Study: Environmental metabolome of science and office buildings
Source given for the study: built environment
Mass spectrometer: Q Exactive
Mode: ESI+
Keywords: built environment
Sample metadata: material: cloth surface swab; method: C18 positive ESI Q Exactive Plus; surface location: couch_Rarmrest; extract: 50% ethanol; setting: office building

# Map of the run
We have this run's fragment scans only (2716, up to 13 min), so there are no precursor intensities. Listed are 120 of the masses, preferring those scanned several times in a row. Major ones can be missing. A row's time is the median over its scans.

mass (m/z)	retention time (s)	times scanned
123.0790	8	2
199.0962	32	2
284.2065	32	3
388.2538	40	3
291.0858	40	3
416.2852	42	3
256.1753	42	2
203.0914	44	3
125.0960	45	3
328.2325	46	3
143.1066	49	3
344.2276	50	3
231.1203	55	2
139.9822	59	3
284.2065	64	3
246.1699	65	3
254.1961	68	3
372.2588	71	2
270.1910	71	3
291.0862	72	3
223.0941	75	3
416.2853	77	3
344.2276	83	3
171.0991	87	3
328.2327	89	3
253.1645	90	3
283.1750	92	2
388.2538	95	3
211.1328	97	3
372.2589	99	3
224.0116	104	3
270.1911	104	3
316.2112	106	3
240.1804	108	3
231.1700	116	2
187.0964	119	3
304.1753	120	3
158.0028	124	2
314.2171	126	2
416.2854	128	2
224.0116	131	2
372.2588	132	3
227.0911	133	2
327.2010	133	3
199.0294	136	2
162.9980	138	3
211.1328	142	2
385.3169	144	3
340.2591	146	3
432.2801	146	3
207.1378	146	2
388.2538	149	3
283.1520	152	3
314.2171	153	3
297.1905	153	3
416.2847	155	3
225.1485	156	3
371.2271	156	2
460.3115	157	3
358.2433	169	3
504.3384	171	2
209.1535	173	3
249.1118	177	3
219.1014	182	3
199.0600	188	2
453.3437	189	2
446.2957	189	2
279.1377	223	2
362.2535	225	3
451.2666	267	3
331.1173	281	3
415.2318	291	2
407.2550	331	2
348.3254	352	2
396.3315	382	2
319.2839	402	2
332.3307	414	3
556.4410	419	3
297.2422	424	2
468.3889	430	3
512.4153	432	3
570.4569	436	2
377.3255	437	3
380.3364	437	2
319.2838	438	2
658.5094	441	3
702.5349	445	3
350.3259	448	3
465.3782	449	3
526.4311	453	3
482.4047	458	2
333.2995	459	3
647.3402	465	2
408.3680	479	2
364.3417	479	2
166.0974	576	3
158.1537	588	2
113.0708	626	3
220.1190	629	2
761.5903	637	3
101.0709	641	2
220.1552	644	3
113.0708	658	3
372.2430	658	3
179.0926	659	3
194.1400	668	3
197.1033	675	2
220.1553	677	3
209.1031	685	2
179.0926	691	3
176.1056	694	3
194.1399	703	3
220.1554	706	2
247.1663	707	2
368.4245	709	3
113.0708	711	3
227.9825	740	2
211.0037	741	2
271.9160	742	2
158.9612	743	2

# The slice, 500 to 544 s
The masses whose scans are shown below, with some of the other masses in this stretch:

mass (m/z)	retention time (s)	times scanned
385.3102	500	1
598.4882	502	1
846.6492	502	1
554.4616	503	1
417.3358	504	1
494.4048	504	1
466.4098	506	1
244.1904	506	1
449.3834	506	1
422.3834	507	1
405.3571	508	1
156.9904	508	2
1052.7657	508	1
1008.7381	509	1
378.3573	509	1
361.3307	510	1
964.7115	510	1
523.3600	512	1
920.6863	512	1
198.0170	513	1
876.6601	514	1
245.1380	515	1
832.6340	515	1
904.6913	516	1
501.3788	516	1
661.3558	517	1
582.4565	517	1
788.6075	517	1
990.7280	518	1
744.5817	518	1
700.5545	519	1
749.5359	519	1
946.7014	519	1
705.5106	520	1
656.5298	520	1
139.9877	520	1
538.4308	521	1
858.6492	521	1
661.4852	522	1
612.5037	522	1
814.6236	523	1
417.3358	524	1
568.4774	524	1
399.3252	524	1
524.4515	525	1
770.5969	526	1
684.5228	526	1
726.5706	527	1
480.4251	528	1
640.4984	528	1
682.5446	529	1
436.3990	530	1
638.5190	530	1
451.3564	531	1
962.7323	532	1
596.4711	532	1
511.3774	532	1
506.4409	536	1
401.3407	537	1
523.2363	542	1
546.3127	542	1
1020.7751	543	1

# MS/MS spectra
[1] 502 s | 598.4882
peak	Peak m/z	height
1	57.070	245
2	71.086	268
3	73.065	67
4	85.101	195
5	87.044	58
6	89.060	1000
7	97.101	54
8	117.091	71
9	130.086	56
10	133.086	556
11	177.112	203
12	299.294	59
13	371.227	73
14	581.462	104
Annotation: The ion is C31H68NO9+. Confidence 1.00. Class: Organooxygen compounds.
Fragment ions:
- 57.070: C4H9+
- 71.086: C5H11+
- 73.065: C4H9O+
- 85.101: C6H13+
- 87.044: C4H7O2+
- 97.101: C7H13+
- 117.091: C6H13O2+
- 299.294: C19H39O2+
- 371.227: C16H35O9+
- 581.462: C31H65O9+ loss of NH3

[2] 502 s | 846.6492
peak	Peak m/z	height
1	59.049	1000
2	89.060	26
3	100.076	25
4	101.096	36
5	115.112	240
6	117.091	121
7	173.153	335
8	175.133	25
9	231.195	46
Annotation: Likely formula C43H88O14 ([M+NH4]+, ion C43H92NO14+). Confidence 0.77. Class: Organooxygen compounds. This scan alone may not settle the call.
Possible structures for C43H88O14 [M+NH4]+ (probability):
- CCCCCCCCCCCCOCC(C)OCC(C)OCC(C)OCC(C)OCC(C)OCCOCCOCCOCCOCCOCCOCCOCCO (in silico), p=0.10
- not listed, p=0.90
Fragment ions:
- 59.049: C3H7O+
- 115.112: C7H15O+
- 117.091: C6H13O2+
- 173.153: C10H21O2+
- 231.195: C13H27O3+

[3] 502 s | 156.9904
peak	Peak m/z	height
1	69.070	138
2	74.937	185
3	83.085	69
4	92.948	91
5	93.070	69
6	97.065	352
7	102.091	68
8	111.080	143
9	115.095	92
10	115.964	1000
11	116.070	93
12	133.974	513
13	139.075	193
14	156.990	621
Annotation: No formula scored well. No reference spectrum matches.

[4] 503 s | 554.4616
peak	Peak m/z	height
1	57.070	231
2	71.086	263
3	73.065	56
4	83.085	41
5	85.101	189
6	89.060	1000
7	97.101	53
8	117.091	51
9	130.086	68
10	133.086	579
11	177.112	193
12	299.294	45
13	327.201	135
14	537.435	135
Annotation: The ion is C29H64NO8+. Confidence 1.00. Class: Organooxygen compounds.
Fragment ions:
- 57.070: C4H9+
- 71.086: C5H11+
- 73.065: C4H9O+
- 83.085: C6H11+
- 85.101: C6H13+
- 97.101: C7H13+
- 117.091: C6H13O2+
- 299.294: C19H39O2+
- 327.201: C14H31O8+
- 537.435: C29H61O8+ loss of NH3

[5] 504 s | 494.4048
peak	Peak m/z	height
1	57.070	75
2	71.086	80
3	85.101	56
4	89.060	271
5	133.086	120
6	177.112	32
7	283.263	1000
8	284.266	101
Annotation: Tentative composition C26H56NO7+. Much of the strong signal is not assigned to this ion.

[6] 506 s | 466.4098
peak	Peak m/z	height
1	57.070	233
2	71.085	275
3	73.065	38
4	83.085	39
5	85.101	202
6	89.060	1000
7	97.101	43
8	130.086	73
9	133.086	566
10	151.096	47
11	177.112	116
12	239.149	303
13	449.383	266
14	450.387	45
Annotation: Tentatively CCCCCCCCCCCCCCCOCCOCCOCCOCCOCCO or a related isomer (C25H52O6, [M+NH4]+). Confidence 0.52. Class: Organooxygen compounds.
Fragment ions:
- 57.070: C4H9+
- 71.085: C5H11+
- 85.101: C6H13+
- 97.101: C7H13+
- 151.096: C6H15O4+
- 239.149: C10H23O6+
- 449.383: C25H53O6+ loss of NH3

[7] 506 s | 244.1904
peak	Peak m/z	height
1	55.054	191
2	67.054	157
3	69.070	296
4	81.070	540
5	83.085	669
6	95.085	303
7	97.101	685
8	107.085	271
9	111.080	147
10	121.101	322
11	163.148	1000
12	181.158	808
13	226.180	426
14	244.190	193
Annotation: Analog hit: Brassylic acid | O=C(O)CCCCCCCCCCCC(=O)O | [M+H]+ | delta -0.9840 | +HN -O. So [M+H]+ of C13H25NO3. Suggests O replaced by NH (such as acid to amide). The scaffold is a hypothesis.
Fragment ions:
- 55.054: C4H7+
- 67.054: C5H7+
- 69.070: C5H9+
- 81.070: C6H9+
- 83.085: C6H11+
- 95.085: C7H11+
- 97.101: C7H13+
- 107.085: C8H11+
- 111.080: C7H11O+
- 121.101: C9H13+
- 163.148: C12H19+
- 181.158: C12H21O+ loss of CH5NO2
- 226.180: C13H24NO2+ loss of H2O
- 244.190: C13H26NO3+ (precursor)

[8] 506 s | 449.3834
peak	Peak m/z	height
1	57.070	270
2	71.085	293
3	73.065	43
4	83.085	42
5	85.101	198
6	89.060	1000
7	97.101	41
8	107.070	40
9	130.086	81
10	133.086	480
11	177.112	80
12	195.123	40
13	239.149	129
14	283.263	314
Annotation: Elutes with scan 6, and together they fit one molecule, C25H52O6, as [M+NH4]+ there and [M+H]+ here. Tentatively CCCCCCCCCCCCCCCOCCOCCOCCOCCOCCO or a related isomer (C25H52O6, [M+H]+). Confidence 0.62. Class: Organooxygen compounds.
Fragment ions:
- 57.070: C4H9+
- 71.085: C5H11+
- 73.065: C4H9O+
- 83.085: C6H11+
- 85.101: C6H13+
- 97.101: C7H13+
- 239.149: C10H23O6+

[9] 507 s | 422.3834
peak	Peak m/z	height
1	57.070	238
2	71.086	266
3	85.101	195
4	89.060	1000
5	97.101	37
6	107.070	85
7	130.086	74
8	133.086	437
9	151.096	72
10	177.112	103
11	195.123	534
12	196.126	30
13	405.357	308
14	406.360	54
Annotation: [M+NH4]+ of C23H48O5; probably 2-[2-[2-(2-pentadecoxyethoxy)ethoxy]ethoxy]ethanol, CCCCCCCCCCCCCCCOCCOCCOCCOCCO or a near isomer. Confidence 0.70. Class: Organooxygen compounds.
Fragment ions:
- 57.070: C4H9+
- 71.086: C5H11+
- 85.101: C6H13+
- 107.070: C4H11O3+
- 151.096: C6H15O4+
- 195.123: C8H19O5+
- 405.357: C23H49O5+ loss of NH3

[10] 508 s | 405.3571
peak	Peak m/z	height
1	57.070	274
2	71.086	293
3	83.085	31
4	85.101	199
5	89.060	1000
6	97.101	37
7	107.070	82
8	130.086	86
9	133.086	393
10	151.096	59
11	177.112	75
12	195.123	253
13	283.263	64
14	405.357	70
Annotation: Comes out with scan 9, and the two masses fit one molecule, C23H48O5, as [M+NH4]+ there and [M+H]+ here. That would make the ion C23H49O5+.
Fragment ions:
- 57.070: C4H9+
- 71.086: C5H11+
- 85.101: C6H13+
- 107.070: C4H11O3+
- 151.096: C6H15O4+
- 195.123: C8H19O5+
- 405.357: C23H49O5+ (precursor)

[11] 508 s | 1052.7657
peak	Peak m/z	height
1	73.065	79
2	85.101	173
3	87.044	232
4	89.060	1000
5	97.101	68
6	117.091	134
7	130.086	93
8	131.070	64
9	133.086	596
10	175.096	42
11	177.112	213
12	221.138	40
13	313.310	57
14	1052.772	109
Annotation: Tentatively CCCCCCCCCCCCCCCCOCCOCCOCCOCCOCCOCCOCCOCCOCCOCCOCCOCCOCCOCCOCCOCCOCCOCCO or a related isomer (C52H106O19, [M+NH4]+). Confidence 0.68. Class: Organooxygen compounds.
Fragment ions:
- 73.065: C4H9O+
- 85.101: C6H13+
- 87.044: C4H7O2+
- 89.060: C4H9O2+
- 97.101: C7H13+
- 117.091: C6H13O2+
- 131.070: C6H11O3+
- 133.086: C6H13O3+
- 175.096: C8H15O4+
- 177.112: C8H17O4+
- 313.310: C20H41O2+
- 1052.772: C52H110NO19+ (precursor)

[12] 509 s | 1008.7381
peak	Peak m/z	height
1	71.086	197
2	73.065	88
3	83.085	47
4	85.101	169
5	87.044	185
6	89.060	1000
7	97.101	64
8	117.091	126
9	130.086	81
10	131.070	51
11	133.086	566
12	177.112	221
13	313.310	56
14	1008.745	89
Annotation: Tentatively CCCCCCCCCCCCCCCCOCCOCCOCCOCCOCCOCCOCCOCCOCCOCCOCCOCCOCCOCCOCCOCCOCCO or a related isomer (C50H102O18, [M+NH4]+). Confidence 0.55.
Fragment ions:
- 71.086: C5H11+
- 73.065: C4H9O+
- 83.085: C6H11+
- 85.101: C6H13+
- 87.044: C4H7O2+
- 89.060: C4H9O2+
- 97.101: C7H13+
- 117.091: C6H13O2+
- 131.070: C6H11O3+
- 133.086: C6H13O3+
- 177.112: C8H17O4+
- 313.310: C20H41O2+
- 1008.745: C50H106NO18+ (precursor)

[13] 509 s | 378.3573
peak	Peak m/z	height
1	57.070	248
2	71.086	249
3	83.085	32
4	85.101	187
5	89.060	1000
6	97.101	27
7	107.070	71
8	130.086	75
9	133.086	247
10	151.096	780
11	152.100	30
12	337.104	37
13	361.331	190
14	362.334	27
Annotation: Tentatively 2-[2-(2-pentadecoxyethoxy)ethoxy]ethanol, CCCCCCCCCCCCCCCOCCOCCOCCO or a related isomer (C21H44O4, [M+NH4]+). Confidence 0.64. Class: Organooxygen compounds.
Fragment ions:
- 57.070: C4H9+
- 71.086: C5H11+
- 85.101: C6H13+
- 107.070: C4H11O3+
- 151.096: C6H15O4+
- 361.331: C21H45O4+ loss of NH3

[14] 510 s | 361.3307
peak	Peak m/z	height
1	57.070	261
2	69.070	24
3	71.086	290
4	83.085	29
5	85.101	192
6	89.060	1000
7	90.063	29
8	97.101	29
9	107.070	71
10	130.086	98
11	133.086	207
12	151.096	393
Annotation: Elutes with scan 13, and the two masses fit one molecule, C21H44O4, as [M+NH4]+ there and [M+H]+ here. Tentatively 2-[2-(2-pentadecoxyethoxy)ethoxy]ethanol, CCCCCCCCCCCCCCCOCCOCCOCCO or a related isomer (C21H44O4, [M+H]+). Confidence 0.67. Class: Organooxygen compounds.
Fragment ions:
- 57.070: C4H9+
- 71.086: C5H11+
- 85.101: C6H13+
- 107.070: C4H11O3+
- 151.096: C6H15O4+

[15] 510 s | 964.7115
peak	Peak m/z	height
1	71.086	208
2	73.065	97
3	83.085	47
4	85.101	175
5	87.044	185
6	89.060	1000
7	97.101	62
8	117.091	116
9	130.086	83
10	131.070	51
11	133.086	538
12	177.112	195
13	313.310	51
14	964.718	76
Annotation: Likely formula C48H98O17 ([M+NH4]+, ion C48H102NO17+). Confidence 0.97.
Fragment ions:
- 71.086: C5H11+
- 73.065: C4H9O+
- 83.085: C6H11+
- 85.101: C6H13+
- 87.044: C4H7O2+
- 89.060: C4H9O2+
- 97.101: C7H13+
- 117.091: C6H13O2+
- 131.070: C6H11O3+
- 133.086: C6H13O3+
- 177.112: C8H17O4+
- 313.310: C20H41O2+
- 964.718: C48H102NO17+ (precursor)

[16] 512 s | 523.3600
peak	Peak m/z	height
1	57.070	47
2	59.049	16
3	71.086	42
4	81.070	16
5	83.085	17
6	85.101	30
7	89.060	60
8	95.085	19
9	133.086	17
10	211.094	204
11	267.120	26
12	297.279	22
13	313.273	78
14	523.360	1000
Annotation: Tentative composition C28H52NaO7+.
Fragment ions:
- 57.070: C4H9+
- 59.049: C3H7O+
- 71.086: C5H11+
- 81.070: C6H9+
- 83.085: C6H11+
- 85.101: C6H13+
- 95.085: C7H11+
- 211.094: C9H16NaO4+
- 267.120: C12H20NaO5+
- 297.279: C19H37O2+
- 313.273: C19H37O3+
- 523.360: C28H52NaO7+ (precursor)

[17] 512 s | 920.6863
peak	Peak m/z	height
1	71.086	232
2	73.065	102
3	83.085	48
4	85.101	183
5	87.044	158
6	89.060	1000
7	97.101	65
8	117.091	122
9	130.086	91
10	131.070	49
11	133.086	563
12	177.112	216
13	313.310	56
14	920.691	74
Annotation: Tentatively CCCCCCCCCCCCCCCCOCCOCCOCCOCCOCCOCCOCCOCCOCCOCCOCCOCCOCCOCCOCCO or a related isomer (C46H94O16, [M+NH4]+). Confidence 0.51. Class: Organooxygen compounds.
Possible structures for C46H94O16 [M+NH4]+ (probability):
- CCCCCCCCCCCCCCCCOCCOCCOCCOCCOCCOCCOCCOCCOCCOCCOCCOCCOCCOCCOCCO, p=0.37
- not listed, p=0.63
Fragment ions:
- 71.086: C5H11+
- 73.065: C4H9O+
- 83.085: C6H11+
- 85.101: C6H13+
- 87.044: C4H7O2+
- 89.060: C4H9O2+
- 97.101: C7H13+
- 117.091: C6H13O2+
- 131.070: C6H11O3+
- 133.086: C6H13O3+
- 177.112: C8H17O4+
- 313.310: C20H41O2+
- 920.691: C46H98NO16+ (precursor)

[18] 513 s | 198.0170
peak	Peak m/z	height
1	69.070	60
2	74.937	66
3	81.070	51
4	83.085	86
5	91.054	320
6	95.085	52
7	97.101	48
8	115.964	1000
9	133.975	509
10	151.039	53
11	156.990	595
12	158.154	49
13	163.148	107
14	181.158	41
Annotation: No formula scored well. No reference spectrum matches.

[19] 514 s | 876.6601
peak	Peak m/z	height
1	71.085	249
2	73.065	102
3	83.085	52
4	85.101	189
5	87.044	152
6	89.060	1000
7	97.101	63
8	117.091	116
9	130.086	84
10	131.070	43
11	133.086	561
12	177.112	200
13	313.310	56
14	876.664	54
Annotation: Tentatively CCCCCCCCCCCCCCCCOCCOCCOCCOCCOCCOCCOCCOCCOCCOCCOCCOCCOCCOCCO or a related isomer (C44H90O15, [M+NH4]+). Confidence 0.52. Class: Organooxygen compounds.
Possible structures for C44H90O15 [M+NH4]+ (probability):
- CCCCCCCCCCCCCCCCOCCOCCOCCOCCOCCOCCOCCOCCOCCOCCOCCOCCOCCOCCO, p=0.43
- not listed, p=0.57
Fragment ions:
- 71.085: C5H11+
- 73.065: C4H9O+
- 83.085: C6H11+
- 85.101: C6H13+
- 87.044: C4H7O2+
- 89.060: C4H9O2+
- 97.101: C7H13+
- 117.091: C6H13O2+
- 131.070: C6H11O3+
- 133.086: C6H13O3+
- 177.112: C8H17O4+
- 313.310: C20H41O2+
- 876.664: C44H94NO15+ (precursor)

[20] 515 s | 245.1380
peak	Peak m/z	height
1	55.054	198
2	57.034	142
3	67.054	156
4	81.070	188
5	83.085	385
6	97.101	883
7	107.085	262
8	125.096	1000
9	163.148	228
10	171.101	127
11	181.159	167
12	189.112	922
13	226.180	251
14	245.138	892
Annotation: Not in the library, but it fragments like Diethyl 2-methyl-3-oxosuccinate (CCOC(=O)C(=O)C(C)C(=O)OCC) offset by +42.0470 = +C3H6. Formula C12H20O5, [M+H]+. The scaffold is a hypothesis.
Fragment ions:
- 55.054: C4H7+
- 57.034: C3H5O+
- 67.054: C5H7+
- 81.070: C6H9+
- 83.085: C6H11+
- 97.101: C7H13+
- 107.085: C8H11+
- 125.096: C8H13O+
- 171.101: C9H15O3+ loss of C3H6O2
- 189.112: C9H17O4+ loss of C3H4O
- 245.138: C12H21O5+ (precursor)

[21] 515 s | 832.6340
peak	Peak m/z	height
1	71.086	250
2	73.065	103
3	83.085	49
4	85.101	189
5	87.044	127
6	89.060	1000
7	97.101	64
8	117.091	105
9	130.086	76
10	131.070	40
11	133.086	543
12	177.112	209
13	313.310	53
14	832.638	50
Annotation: Tentatively CCCCCCCCCCCCCCCCOCCOCCOCCOCCOCCOCCOCCOCCOCCOCCOCCOCCOCCO or a related isomer (C42H86O14, [M+NH4]+). Confidence 0.56. Class: Organooxygen compounds.
Fragment ions:
- 71.086: C5H11+
- 73.065: C4H9O+
- 83.085: C6H11+
- 85.101: C6H13+
- 87.044: C4H7O2+
- 89.060: C4H9O2+
- 97.101: C7H13+
- 117.091: C6H13O2+
- 133.086: C6H13O3+
- 177.112: C8H17O4+
- 313.310: C20H41O2+
- 832.638: C42H90NO14+ (precursor)

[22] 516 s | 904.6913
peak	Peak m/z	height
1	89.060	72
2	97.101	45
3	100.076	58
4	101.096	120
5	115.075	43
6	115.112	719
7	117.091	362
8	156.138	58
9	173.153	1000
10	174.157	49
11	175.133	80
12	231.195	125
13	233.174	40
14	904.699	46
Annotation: Tentative composition C46H98NO15+. Confidence 0.66. Class: Organooxygen compounds.
Possible structures for C46H94O15 [M+NH4]+ (probability):
- CCCCOCC(C)OCC(C)OCC(C)OCC(C)OCC(C)OCC(C)OCC(C)OCC(C)OCC(C)OCC(C)OCC(C)OCC(C)OCC(C)OCC(C)O, p=0.43
- CCCCOC(C)COC(C)COC(C)COC(C)COC(C)COC(C)COC(C)COC(C)COC(C)COC(C)COC(C)COC(C)COC(C)COC(C)CO, p=0.09
- not listed, p=0.48
Fragment ions:
- 89.060: C4H9O2+
- 97.101: C7H13+
- 101.096: C6H13O+
- 115.075: C6H11O2+
- 115.112: C7H15O+
- 117.091: C6H13O2+
- 156.138: C9H18NO+
- 173.153: C10H21O2+
- 175.133: C9H19O3+
- 231.195: C13H27O3+
- 904.699: C46H98NO15+ (precursor)

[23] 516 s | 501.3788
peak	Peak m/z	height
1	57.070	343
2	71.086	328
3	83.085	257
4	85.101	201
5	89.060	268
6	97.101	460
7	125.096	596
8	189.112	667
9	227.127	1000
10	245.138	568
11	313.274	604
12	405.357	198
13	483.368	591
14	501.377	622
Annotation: Tentative composition C28H53O7+.
Fragment ions:
- 57.070: C4H9+
- 71.086: C5H11+
- 83.085: C6H11+
- 85.101: C6H13+
- 97.101: C7H13+
- 125.096: C8H13O+
- 189.112: C9H17O4+
- 227.127: C12H19O4+
- 245.138: C12H21O5+
- 313.274: C19H37O3+
- 405.357: C23H49O5+ loss of C5H4O2
- 483.368: C28H51O6+ loss of H2O
- 501.377: C28H53O7+ (precursor)

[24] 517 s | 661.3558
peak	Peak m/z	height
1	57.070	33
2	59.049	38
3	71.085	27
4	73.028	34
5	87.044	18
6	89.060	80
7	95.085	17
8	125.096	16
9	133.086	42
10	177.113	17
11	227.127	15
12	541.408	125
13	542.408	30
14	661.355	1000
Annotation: By mass alone: 133.086 C6H13O3+, 125.096 C8H13O+, 95.085 C7H11+, 89.060 C4H9O2+, 87.044 C4H7O2+, 73.028 C3H5O2+, 71.085 C5H11+, 59.049 C3H7O+, 57.070 C4H9+. Often a marker: 133.086 (polyethylene glycol unit), 89.060 (polyethylene glycol unit); isomers are possible. No formula scored well. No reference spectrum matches.

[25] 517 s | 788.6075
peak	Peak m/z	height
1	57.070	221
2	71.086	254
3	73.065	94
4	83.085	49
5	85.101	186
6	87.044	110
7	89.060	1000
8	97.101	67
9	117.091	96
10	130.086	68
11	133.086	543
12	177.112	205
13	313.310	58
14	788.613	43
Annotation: Tentatively CCCCCCCCCCCCCCCCOCCOCCOCCOCCOCCOCCOCCOCCOCCOCCOCCOCCO or a related isomer (C40H82O13, [M+NH4]+). Confidence 0.52. Class: Organooxygen compounds.
Possible structures for C40H82O13 [M+NH4]+ (probability):
- CCCCCCCCCCCCCCCCOCCOCCOCCOCCOCCOCCOCCOCCOCCOCCOCCOCCO, p=0.38
- CCCCCCCCC(CCCCCC)COCCOCCOCCOCCOCCOCCOCCOCCOCCOCCOCCOCCO, p=0.05
- CCCCCCCCCCCCC(CC)COCCOCCOCCOCCOCCOCCOCCOCCOCCOCCOCCOCCO, p=0.04
- not listed, p=0.53
Fragment ions:
- 57.070: C4H9+
- 71.086: C5H11+
- 73.065: C4H9O+
- 83.085: C6H11+
- 85.101: C6H13+
- 87.044: C4H7O2+
- 89.060: C4H9O2+
- 97.101: C7H13+
- 117.091: C6H13O2+
- 133.086: C6H13O3+
- 177.112: C8H17O4+
- 313.310: C20H41O2+
- 788.613: C40H86NO13+ (precursor)

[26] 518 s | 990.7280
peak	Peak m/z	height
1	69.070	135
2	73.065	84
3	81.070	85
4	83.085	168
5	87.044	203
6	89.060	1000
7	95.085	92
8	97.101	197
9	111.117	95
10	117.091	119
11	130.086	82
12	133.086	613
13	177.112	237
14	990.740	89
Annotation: Tentative composition C50H104NO17+. Another ion of the same compound would help confirm this. Confidence 0.56.
Fragment ions:
- 69.070: C5H9+
- 73.065: C4H9O+
- 81.070: C6H9+
- 83.085: C6H11+
- 87.044: C4H7O2+
- 89.060: C4H9O2+
- 95.085: C7H11+
- 97.101: C7H13+
- 111.117: C8H15+
- 117.091: C6H13O2+
- 130.086: C6H12NO2+
- 133.086: C6H13O3+
- 177.112: C8H17O4+
- 990.740: C50H104NO17+ (precursor)

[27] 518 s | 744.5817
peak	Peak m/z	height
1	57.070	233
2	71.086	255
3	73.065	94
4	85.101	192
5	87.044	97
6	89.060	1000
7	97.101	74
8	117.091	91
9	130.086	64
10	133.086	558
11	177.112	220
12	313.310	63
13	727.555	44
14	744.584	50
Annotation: Likely formula C38H78O12 ([M+NH4]+, ion C38H82NO12+). Confidence 0.99. Class: Organooxygen compounds.
Possible structures for C38H78O12 [M+NH4]+ (probability):
- CCCCCCCCCCCCCCCCOCCOCCOCCOCCOCCOCCOCCOCCOCCOCCOCCO, p=0.44
- not listed, p=0.56
Fragment ions:
- 57.070: C4H9+
- 71.086: C5H11+
- 73.065: C4H9O+
- 85.101: C6H13+
- 87.044: C4H7O2+
- 89.060: C4H9O2+
- 97.101: C7H13+
- 117.091: C6H13O2+
- 133.086: C6H13O3+
- 177.112: C8H17O4+
- 313.310: C20H41O2+
- 727.555: C38H79O12+ loss of NH3
- 744.584: C38H82NO12+ (precursor)

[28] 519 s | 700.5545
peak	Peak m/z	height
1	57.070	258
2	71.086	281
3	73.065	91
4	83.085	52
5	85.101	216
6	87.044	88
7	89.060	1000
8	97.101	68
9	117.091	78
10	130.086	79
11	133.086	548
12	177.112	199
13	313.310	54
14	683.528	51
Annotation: Tentatively CCCCCCCCCCCCCCCCOCCOCCOCCOCCOCCOCCOCCOCCOCCOCCO or a related isomer (C36H74O11, [M+NH4]+). Confidence 0.52. Class: Organooxygen compounds.
Possible structures for C36H74O11 [M+NH4]+ (probability):
- CCCCCCCCCCCCCCCCOCCOCCOCCOCCOCCOCCOCCOCCOCCOCCO, p=0.40
- not listed, p=0.60
Fragment ions:
- 57.070: C4H9+
- 71.086: C5H11+
- 73.065: C4H9O+
- 83.085: C6H11+
- 85.101: C6H13+
- 87.044: C4H7O2+
- 89.060: C4H9O2+
- 97.101: C7H13+
- 117.091: C6H13O2+
- 133.086: C6H13O3+
- 177.112: C8H17O4+
- 313.310: C20H41O2+
- 683.528: C36H75O11+ loss of NH3

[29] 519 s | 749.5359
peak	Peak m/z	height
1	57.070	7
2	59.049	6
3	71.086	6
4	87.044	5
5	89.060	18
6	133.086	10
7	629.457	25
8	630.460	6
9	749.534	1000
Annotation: Appears at about the same time as scan 27, and together they fit one molecule, C38H78O12, as [M+NH4]+ there and [M+Na]+ here. So this ion is probably C38H78NaO12+.
Fragment ions:
- 57.070: C4H9+
- 59.049: C3H7O+
- 71.086: C5H11+
- 87.044: C4H7O2+
- 89.060: C4H9O2+
- 133.086: C6H13O3+
- 629.457: C33H66NaO9+
- 749.534: C38H78NaO12+ (precursor)

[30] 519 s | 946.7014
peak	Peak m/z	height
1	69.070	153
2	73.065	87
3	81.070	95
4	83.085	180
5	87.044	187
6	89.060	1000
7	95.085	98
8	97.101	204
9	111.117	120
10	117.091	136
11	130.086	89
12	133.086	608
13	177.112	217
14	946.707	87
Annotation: Tentatively CCCCCCCCC=CCCCCCCCCOCCOCCOCCOCCOCCOCCOCCOCCOCCOCCOCCOCCOCCOCCOCCO or a related isomer (C48H96O16, [M+NH4]+). Confidence 0.51.
Possible structures for C48H96O16 [M+NH4]+ (probability):
- CCCCCCCCC=CCCCCCCCCOCCOCCOCCOCCOCCOCCOCCOCCOCCOCCOCCOCCOCCOCCOCCO, p=0.38
- not listed, p=0.62
Fragment ions:
- 69.070: C5H9+
- 73.065: C4H9O+
- 81.070: C6H9+
- 83.085: C6H11+
- 87.044: C4H7O2+
- 89.060: C4H9O2+
- 95.085: C7H11+
- 97.101: C7H13+
- 111.117: C8H15+
- 117.091: C6H13O2+
- 133.086: C6H13O3+
- 177.112: C8H17O4+
- 946.707: C48H100NO16+ (precursor)

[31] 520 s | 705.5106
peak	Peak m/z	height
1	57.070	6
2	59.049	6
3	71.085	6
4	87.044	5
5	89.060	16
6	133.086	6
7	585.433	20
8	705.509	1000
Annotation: Comes out with scan 28, and the two masses fit one molecule, C36H74O11, as [M+NH4]+ there and [M+Na]+ here. The ion is then C36H74NaO11+.
Fragment ions:
- 57.070: C4H9+
- 59.049: C3H7O+
- 71.085: C5H11+
- 87.044: C4H7O2+
- 89.060: C4H9O2+
- 133.086: C6H13O3+
- 585.433: C31H62NaO8+
- 705.509: C36H74NaO11+ (precursor)

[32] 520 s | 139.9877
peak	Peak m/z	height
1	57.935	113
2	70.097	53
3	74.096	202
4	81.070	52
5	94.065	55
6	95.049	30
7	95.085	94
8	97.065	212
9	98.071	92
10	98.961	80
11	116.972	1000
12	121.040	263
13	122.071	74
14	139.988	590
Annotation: Reads as inorganic or metal-containing ion. This scan alone may not settle the call. Confidence 0.78.

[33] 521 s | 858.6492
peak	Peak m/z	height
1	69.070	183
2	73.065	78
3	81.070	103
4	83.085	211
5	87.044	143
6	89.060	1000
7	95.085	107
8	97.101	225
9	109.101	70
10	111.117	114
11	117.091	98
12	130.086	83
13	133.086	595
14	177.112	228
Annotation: Likely formula C44H88O14 ([M+NH4]+, ion C44H92NO14+). Confidence 0.90.
Possible structures for C44H88O14 [M+NH4]+ (probability):
- CCCCCCCCC=CCCCCCCCCOCCOCCOCCOCCOCCOCCOCCOCCOCCOCCOCCOCCOCCO (in silico), p=0.14
- not listed, p=0.86
Fragment ions:
- 69.070: C5H9+
- 73.065: C4H9O+
- 81.070: C6H9+
- 83.085: C6H11+
- 87.044: C4H7O2+
- 89.060: C4H9O2+
- 95.085: C7H11+
- 97.101: C7H13+
- 109.101: C8H13+
- 111.117: C8H15+
- 117.091: C6H13O2+
- 133.086: C6H13O3+
- 177.112: C8H17O4+

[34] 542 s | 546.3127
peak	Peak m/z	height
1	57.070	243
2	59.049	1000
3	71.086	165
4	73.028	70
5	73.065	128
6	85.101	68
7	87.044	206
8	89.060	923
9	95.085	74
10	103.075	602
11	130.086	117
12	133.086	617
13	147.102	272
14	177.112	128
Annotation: By mass alone: 147.102 C7H15O3+, 133.086 C6H13O3+, 130.086 C6H12NO2+, 103.075 C5H11O2+, 95.085 C7H11+, 89.060 C4H9O2+, 87.044 C4H7O2+, 85.101 C6H13+, 73.065 C4H9O+, 73.028 C3H5O2+, 71.086 C5H11+, 59.049 C3H7O+, 57.070 C4H9+. Often a marker: 133.086 (polyethylene glycol unit), 89.060 (polyethylene glycol unit); isomers are possible. No formula scored well. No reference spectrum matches.

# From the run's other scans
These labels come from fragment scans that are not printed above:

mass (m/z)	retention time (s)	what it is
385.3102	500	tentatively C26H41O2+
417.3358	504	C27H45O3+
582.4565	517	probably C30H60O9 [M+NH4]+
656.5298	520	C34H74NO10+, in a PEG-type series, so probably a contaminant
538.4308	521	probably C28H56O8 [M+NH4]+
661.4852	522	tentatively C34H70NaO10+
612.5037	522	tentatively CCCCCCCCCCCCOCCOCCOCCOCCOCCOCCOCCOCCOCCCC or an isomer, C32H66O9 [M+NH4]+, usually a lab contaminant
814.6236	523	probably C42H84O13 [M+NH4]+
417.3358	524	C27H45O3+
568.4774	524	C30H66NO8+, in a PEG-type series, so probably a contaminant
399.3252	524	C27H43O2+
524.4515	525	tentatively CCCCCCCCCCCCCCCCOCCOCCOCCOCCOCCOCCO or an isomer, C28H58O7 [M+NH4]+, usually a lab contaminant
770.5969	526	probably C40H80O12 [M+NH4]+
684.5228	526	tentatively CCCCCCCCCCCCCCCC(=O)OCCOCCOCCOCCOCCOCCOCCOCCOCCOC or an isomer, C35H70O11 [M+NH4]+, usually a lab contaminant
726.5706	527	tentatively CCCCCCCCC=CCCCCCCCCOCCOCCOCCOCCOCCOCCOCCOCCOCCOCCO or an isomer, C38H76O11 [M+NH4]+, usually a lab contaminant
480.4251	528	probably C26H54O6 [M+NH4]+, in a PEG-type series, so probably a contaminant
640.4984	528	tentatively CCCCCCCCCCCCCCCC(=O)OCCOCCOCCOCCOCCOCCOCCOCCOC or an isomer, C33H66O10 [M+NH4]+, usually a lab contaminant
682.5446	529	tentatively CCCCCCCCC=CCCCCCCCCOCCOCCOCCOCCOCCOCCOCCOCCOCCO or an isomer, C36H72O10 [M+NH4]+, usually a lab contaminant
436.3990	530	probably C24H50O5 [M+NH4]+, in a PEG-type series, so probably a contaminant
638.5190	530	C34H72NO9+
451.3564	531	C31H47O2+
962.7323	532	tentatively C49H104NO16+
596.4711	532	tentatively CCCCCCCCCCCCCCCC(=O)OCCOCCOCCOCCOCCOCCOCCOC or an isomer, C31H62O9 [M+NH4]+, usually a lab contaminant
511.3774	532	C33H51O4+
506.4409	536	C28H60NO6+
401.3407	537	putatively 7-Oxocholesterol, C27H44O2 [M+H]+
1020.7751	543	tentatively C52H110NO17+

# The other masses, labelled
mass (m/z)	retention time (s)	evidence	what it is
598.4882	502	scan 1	C31H68NO9+, in a PEG-type series, so probably a contaminant
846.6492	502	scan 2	probably C43H88O14 [M+NH4]+
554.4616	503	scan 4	C29H64NO8+, in a PEG-type series, so probably a contaminant
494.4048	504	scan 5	tentatively C26H56NO7+ (the spectrum may be mixed)
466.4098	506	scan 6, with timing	probably [M+NH4]+ of the molecule that gives 449.3834 (tentatively CCCCCCCCCCCCCCCOCCOCCOCCOCCOCCO or an isomer), usually a lab contaminant
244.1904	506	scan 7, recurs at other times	probably C13H25NO3 [M+H]+ (perhaps background, or a peak's tail)
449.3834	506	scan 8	tentatively CCCCCCCCCCCCCCCOCCOCCOCCOCCOCCO or an isomer, C25H52O6 [M+H]+, usually a lab contaminant
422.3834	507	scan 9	likely 2-[2-[2-(2-pentadecoxyethoxy)ethoxy]ethoxy]ethanol or an isomer, C23H48O5 [M+NH4]+, usually a lab contaminant
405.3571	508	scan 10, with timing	probably [M+H]+ of the molecule that gives 422.3834 (C23H48O5), usually a lab contaminant
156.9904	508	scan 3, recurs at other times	unknown (perhaps background, or a peak's tail)
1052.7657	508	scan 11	tentatively CCCCCCCCCCCCCCCCOCCOCCOCCOCCOCCOCCOCCOCCOCCOCCOCCOCCOCCOCCOCCOCCOCCOCCO or an isomer, C52H106O19 [M+NH4]+, usually a lab contaminant
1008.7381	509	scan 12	tentatively CCCCCCCCCCCCCCCCOCCOCCOCCOCCOCCOCCOCCOCCOCCOCCOCCOCCOCCOCCOCCOCCOCCO or an isomer, C50H102O18 [M+NH4]+, usually a lab contaminant
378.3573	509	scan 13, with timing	probably [M+NH4]+ of the molecule that gives 361.3307 (tentatively 2-[2-(2-pentadecoxyethoxy)ethoxy]ethanol or an isomer), usually a lab contaminant
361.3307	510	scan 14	tentatively 2-[2-(2-pentadecoxyethoxy)ethoxy]ethanol or an isomer, C21H44O4 [M+H]+, usually a lab contaminant
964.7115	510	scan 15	probably C48H98O17 [M+NH4]+, in a PEG-type series, so probably a contaminant
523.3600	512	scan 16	tentatively C28H52NaO7+
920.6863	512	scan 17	tentatively CCCCCCCCCCCCCCCCOCCOCCOCCOCCOCCOCCOCCOCCOCCOCCOCCOCCOCCOCCOCCO or an isomer, C46H94O16 [M+NH4]+, usually a lab contaminant
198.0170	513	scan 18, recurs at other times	unknown (perhaps background, or a peak's tail)
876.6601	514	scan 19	tentatively CCCCCCCCCCCCCCCCOCCOCCOCCOCCOCCOCCOCCOCCOCCOCCOCCOCCOCCOCCO or an isomer, C44H90O15 [M+NH4]+, usually a lab contaminant
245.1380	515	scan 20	probably C12H20O5 [M+H]+
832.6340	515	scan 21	tentatively CCCCCCCCCCCCCCCCOCCOCCOCCOCCOCCOCCOCCOCCOCCOCCOCCOCCOCCO or an isomer, C42H86O14 [M+NH4]+, usually a lab contaminant
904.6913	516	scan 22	tentatively C46H98NO15+
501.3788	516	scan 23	tentatively C28H53O7+
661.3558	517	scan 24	unknown
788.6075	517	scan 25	tentatively CCCCCCCCCCCCCCCCOCCOCCOCCOCCOCCOCCOCCOCCOCCOCCOCCOCCO or an isomer, C40H82O13 [M+NH4]+, usually a lab contaminant
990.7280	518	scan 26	tentatively C50H104NO17+
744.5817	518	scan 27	probably C38H78O12 [M+NH4]+, in a PEG-type series, so probably a contaminant
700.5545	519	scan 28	tentatively CCCCCCCCCCCCCCCCOCCOCCOCCOCCOCCOCCOCCOCCOCCOCCO or an isomer, C36H74O11 [M+NH4]+, usually a lab contaminant
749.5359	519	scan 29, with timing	probably [M+Na]+ of the molecule that gives 744.5817 (C38H78O12), in a PEG-type series, so probably a contaminant
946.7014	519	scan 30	tentatively CCCCCCCCC=CCCCCCCCCOCCOCCOCCOCCOCCOCCOCCOCCOCCOCCOCCOCCOCCOCCOCCO or an isomer, C48H96O16 [M+NH4]+, usually a lab contaminant
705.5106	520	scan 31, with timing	probably [M+Na]+ of the molecule that gives 700.5545 (C36H74O11), usually a lab contaminant
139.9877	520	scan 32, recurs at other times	probably an inorganic or metal-containing ion (perhaps background, or a peak's tail)
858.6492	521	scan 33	probably C44H88O14 [M+NH4]+
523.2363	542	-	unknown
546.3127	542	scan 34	unknown

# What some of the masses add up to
- At 506 s, 2 masses probably come from one molecule, tentatively CCCCCCCCCCCCCCCOCCOCCOCCOCCOCCO or an isomer (C25H52O6), usually a lab contaminant: 449.3834 [M+H]+ and 466.4098 [M+NH4]+.
- At 507 s, 2 masses probably come from one molecule, likely 2-[2-[2-(2-pentadecoxyethoxy)ethoxy]ethoxy]ethanol or an isomer (C23H48O5), usually a lab contaminant: 422.3834 [M+NH4]+ and 405.3571 [M+H]+.
- At 510 s, 2 masses probably come from one molecule, tentatively 2-[2-(2-pentadecoxyethoxy)ethoxy]ethanol or an isomer (C21H44O4), usually a lab contaminant: 361.3307 [M+H]+ and 378.3573 [M+NH4]+.
- At 518 s, 2 masses probably come from one molecule, C38H78O12, in a PEG-type series, so probably a contaminant: 744.5817 [M+NH4]+ and 749.5359 [M+Na]+.
- At 519 s, 2 masses probably come from one molecule, tentatively CCCCCCCCCCCCCCCCOCCOCCOCCOCCOCCOCCOCCOCCOCCOCCO or an isomer (C36H74O11), usually a lab contaminant: 700.5545 [M+NH4]+ and 705.5106 [M+Na]+.